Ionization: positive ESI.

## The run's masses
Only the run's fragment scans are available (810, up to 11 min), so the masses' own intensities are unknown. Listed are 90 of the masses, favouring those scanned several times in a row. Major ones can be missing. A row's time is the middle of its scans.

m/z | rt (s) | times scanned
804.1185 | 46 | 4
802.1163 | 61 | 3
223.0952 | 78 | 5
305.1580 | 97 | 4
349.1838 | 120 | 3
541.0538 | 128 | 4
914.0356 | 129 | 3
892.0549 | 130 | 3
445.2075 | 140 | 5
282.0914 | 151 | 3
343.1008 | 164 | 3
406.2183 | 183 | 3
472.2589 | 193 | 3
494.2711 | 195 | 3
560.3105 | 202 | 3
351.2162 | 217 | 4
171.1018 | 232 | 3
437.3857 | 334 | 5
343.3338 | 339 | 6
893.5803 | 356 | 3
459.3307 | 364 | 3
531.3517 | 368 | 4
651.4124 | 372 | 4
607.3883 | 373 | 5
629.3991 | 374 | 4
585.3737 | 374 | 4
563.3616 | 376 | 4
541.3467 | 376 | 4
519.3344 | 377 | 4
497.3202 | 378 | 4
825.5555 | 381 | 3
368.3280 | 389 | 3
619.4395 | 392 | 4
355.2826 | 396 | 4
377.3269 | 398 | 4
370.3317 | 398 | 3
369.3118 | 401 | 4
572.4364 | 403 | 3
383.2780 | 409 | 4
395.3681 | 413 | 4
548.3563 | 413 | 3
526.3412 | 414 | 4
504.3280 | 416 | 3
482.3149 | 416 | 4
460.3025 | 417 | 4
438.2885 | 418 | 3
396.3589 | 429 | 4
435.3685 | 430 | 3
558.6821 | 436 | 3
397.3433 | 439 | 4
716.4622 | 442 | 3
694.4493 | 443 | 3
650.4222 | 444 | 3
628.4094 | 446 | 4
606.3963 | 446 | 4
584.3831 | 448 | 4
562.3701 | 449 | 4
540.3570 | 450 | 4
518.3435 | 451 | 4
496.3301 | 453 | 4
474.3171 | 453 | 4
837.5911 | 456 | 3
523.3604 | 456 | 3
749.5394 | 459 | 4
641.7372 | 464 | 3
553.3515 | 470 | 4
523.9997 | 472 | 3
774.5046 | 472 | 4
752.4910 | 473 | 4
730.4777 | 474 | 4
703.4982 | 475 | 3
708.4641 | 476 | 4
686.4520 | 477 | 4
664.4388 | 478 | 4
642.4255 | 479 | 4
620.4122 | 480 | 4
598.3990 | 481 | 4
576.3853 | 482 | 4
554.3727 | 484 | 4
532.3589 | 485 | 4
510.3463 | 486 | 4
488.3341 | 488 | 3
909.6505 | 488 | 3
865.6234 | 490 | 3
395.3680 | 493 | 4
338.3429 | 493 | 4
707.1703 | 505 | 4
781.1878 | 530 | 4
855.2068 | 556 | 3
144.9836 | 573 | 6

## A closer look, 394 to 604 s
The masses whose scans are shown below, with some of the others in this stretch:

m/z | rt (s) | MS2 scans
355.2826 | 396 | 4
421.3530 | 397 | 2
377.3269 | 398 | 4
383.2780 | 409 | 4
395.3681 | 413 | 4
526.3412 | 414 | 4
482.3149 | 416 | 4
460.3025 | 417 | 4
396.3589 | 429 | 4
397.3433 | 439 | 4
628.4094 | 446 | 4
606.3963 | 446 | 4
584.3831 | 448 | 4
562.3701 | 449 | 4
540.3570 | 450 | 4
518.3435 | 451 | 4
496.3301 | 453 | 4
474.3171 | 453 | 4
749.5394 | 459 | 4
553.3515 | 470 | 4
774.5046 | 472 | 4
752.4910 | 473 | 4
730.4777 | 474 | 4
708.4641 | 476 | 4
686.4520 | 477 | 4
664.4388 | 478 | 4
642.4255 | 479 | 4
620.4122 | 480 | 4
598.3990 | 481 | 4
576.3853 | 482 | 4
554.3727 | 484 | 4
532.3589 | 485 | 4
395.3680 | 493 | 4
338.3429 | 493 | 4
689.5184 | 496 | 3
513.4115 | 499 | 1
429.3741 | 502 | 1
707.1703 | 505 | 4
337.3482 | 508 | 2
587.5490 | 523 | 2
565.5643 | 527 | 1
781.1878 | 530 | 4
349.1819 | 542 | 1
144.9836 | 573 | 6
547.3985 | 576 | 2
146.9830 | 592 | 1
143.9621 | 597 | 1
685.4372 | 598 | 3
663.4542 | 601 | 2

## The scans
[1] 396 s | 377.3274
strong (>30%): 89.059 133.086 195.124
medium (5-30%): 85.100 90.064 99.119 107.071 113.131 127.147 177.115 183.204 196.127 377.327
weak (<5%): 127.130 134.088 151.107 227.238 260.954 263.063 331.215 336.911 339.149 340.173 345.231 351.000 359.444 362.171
Ion C21H45O5+, likely [M+H]+ of C21H44O5; structure open. A better scan would help confirm this.
Possible structures for C21H44O5 [M+H]+ (probability): 2-[2-[2-(2-tridecoxyethoxy)ethoxy]ethoxy]ethanol, CCCCCCCCCCCCCOCCOCCOCCOCCO 10%; other 90%

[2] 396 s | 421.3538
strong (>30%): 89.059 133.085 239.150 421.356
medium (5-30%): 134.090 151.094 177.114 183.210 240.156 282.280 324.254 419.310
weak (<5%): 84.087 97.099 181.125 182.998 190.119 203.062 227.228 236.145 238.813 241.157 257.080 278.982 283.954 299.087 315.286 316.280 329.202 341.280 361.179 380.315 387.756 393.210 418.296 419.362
Ion C23H49O6+, likely [M+H]+ of C23H48O6; structure open. A better scan would help confirm this.
Possible structures for C23H48O6 [M+H]+ (probability): 2-[2-[2-[2-(2-tridecoxyethoxy)ethoxy]ethoxy]ethoxy]ethanol, CCCCCCCCCCCCCOCCOCCOCCOCCOCCO 34%; CCCCCCCOCCOCCOCCOCCOCCOCCCCCC 3%; CCCCCCCCOCCOCCOCCOCCOCCOCCCCC 3%; CCCCCCCCC(CCCC)OCCOCCOCCOCCOCCO 3%; other 57%

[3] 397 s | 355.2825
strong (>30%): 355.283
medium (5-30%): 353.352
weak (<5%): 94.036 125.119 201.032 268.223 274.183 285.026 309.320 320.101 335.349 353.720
Ion formula probably C21H39O4+. A better scan would help confirm this.

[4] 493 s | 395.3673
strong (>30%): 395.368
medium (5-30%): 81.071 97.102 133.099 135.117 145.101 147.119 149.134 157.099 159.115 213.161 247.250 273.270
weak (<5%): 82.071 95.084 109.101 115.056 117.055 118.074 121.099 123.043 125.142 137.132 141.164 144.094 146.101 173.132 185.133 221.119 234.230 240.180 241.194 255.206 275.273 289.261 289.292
Ion formula probably C29H47+.

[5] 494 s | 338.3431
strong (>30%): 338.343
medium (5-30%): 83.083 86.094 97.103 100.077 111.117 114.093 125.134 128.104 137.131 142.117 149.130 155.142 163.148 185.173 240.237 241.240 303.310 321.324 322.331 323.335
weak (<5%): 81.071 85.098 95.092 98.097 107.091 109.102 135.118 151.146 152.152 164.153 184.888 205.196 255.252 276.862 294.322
Fragments: 163.148 C12H19+, 155.142 C10H19O+, 111.117 C8H15+, 98.097 C6H12N+. Ion formula probably C22H44NO+.

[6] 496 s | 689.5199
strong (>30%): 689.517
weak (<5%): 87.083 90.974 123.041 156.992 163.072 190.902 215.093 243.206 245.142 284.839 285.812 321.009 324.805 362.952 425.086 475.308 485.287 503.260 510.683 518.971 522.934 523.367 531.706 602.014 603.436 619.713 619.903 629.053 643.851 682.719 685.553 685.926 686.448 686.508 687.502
Ion formula probably C36H74NaO10+. Another ion of the same compound would help confirm this.

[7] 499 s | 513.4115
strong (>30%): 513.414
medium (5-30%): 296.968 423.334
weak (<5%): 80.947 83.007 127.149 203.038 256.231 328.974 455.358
Ion formula probably C28H58NaO6+. Another ion of the same compound would help confirm this.

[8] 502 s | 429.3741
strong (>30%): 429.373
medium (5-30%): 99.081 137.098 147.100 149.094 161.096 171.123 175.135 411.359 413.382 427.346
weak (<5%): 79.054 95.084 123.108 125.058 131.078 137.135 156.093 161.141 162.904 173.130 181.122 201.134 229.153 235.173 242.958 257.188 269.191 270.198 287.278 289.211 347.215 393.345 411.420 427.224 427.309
The ion is C29H49O2+. A better scan would help confirm this.

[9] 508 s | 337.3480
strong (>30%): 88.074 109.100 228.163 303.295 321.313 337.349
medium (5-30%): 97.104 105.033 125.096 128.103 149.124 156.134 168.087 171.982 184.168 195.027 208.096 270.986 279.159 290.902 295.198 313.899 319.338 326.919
Precursor loses H2O to 319.338. By mass alone: 125.096 C8H13O+.

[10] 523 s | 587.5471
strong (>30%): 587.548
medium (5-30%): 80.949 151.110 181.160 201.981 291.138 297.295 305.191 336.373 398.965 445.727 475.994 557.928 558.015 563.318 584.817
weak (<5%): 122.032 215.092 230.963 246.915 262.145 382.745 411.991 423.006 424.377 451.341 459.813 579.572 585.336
Ion formula probably C36H72N2NaO2+. Another ion of the same compound would help confirm this.

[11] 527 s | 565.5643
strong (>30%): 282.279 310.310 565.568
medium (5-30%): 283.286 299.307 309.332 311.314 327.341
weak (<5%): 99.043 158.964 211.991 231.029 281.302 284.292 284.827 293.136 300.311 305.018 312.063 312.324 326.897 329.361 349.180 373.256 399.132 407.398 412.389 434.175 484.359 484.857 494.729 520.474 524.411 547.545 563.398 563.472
Likely N-[2-(hexadecanoylamino)ethyl]octadecanamide, CCCCCCCCCCCCCCCCCC(=O)NCCNC(=O)CCCCCCCCCCCCCCC or a close isomer (C36H72N2O2, [M+H]+). Class: Fatty Acyls. A better scan would help confirm this.

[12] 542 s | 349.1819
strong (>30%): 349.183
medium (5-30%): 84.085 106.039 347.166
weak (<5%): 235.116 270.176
Ion formula probably C14H30NaO8+. A better scan would help confirm this.

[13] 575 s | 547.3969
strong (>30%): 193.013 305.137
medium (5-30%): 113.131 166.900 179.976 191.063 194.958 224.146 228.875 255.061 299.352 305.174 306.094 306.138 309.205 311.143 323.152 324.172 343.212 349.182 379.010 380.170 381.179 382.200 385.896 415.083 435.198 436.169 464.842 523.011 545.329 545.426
Ion C33H55O6+, likely [M+H]+ of C33H54O6; structure open. Class: Benzene and substituted derivatives. A better scan would help confirm this.
Possible structures for C33H54O6 [M+H]+ (probability): trioctyl benzene-1,2,4-tricarboxylate, CCCCCCCCOC(=O)c1ccc(C(=O)OCCCCCCCC)c(C(=O)OCCCCCCCC)c1 36%; Tris(2-ethylhexyl)trimellitate, CCCCC(CC)COC(=O)c1ccc(C(=O)OCC(CC)CCCC)c(C(=O)OCC(CC)CCCC)c1 14%; other 50%

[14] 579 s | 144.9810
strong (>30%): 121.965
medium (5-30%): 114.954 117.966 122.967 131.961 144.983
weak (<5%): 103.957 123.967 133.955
Reads as inorganic or metal-containing ion.

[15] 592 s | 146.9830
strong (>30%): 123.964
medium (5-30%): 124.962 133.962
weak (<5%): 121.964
Reads as inorganic or metal-containing ion. A better scan would help confirm this.

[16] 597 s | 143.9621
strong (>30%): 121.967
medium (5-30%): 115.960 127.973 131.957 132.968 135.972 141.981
Reads as iron adduct ion (FeC2H4N2O2+). A better scan would help confirm this.

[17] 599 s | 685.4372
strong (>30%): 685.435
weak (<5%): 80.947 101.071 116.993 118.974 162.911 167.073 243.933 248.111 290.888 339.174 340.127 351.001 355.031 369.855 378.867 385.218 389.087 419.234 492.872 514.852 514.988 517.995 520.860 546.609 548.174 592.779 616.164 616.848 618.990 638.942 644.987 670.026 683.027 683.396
Ion formula probably C42H63NaO4P+. Another ion of the same compound would help confirm this.

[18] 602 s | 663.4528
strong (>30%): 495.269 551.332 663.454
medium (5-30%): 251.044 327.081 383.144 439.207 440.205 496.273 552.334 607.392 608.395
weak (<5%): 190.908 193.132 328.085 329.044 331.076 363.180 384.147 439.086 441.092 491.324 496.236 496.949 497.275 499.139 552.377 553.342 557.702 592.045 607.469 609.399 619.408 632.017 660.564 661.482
The ion is C42H64O4P+.

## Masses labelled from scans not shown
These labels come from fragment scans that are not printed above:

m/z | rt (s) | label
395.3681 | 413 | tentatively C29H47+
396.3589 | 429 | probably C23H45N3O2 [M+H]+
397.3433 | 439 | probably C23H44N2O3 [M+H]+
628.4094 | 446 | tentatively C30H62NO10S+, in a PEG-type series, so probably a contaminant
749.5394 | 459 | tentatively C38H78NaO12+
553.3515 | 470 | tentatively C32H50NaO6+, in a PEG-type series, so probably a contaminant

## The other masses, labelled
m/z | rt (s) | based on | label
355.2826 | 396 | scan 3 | tentatively C21H39O4+
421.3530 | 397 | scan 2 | probably C23H48O6 [M+H]+
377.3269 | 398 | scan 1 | probably C21H44O5 [M+H]+
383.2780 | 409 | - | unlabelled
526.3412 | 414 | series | likely an ethoxylated polymer, one of a series with steps of C2H4O
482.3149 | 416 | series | likely an ethoxylated polymer, one of a series with steps of C2H4O
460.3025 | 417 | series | likely an ethoxylated polymer, one of a series with steps of C2H4O
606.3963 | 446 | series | likely an ethoxylated polymer, one of a series with steps of C2H4O
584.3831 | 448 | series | likely an ethoxylated polymer, one of a series with steps of C2H4O
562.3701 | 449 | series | likely an ethoxylated polymer, one of a series with steps of C2H4O
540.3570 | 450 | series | likely an ethoxylated polymer, one of a series with steps of C2H4O
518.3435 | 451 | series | likely an ethoxylated polymer, one of a series with steps of C2H4O
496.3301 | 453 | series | likely an ethoxylated polymer, one of a series with steps of C2H4O
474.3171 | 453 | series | likely an ethoxylated polymer, one of a series with steps of C2H4O
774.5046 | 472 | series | likely an ethoxylated polymer, one of a series with steps of C2H4O
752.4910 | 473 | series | likely an ethoxylated polymer, one of a series with steps of C2H4O
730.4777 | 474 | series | likely an ethoxylated polymer, one of a series with steps of C2H4O
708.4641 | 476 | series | likely an ethoxylated polymer, one of a series with steps of C2H4O
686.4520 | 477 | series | likely an ethoxylated polymer, one of a series with steps of C2H4O
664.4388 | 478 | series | likely an ethoxylated polymer, one of a series with steps of C2H4O
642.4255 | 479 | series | likely an ethoxylated polymer, one of a series with steps of C2H4O
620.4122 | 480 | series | likely an ethoxylated polymer, one of a series with steps of C2H4O
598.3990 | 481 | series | likely an ethoxylated polymer, one of a series with steps of C2H4O
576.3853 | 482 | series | likely an ethoxylated polymer, one of a series with steps of C2H4O
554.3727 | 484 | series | likely an ethoxylated polymer, one of a series with steps of C2H4O
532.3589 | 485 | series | likely an ethoxylated polymer, one of a series with steps of C2H4O
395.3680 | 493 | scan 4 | tentatively C29H47+
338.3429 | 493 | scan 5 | tentatively C22H44NO+
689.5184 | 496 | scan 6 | tentatively C36H74NaO10+
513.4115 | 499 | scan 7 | tentatively C28H58NaO6+
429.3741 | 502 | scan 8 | probably C29H49O2+
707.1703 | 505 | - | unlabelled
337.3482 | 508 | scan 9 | unlabelled
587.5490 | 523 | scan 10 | tentatively C36H72N2NaO2+
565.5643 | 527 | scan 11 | likely N-[2-(hexadecanoylamino)ethyl]octadecanamide or an isomer, C36H72N2O2 [M+H]+, usually a lab contaminant
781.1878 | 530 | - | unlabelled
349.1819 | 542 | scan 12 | tentatively C14H30NaO8+
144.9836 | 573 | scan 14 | probably an inorganic or metal-containing ion
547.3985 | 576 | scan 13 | probably C33H54O6 [M+H]+
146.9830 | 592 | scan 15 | probably an inorganic or metal-containing ion
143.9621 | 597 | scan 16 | probably an iron adduct ion
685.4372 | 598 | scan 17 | tentatively C42H63NaO4P+
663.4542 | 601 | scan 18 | probably C42H64O4P+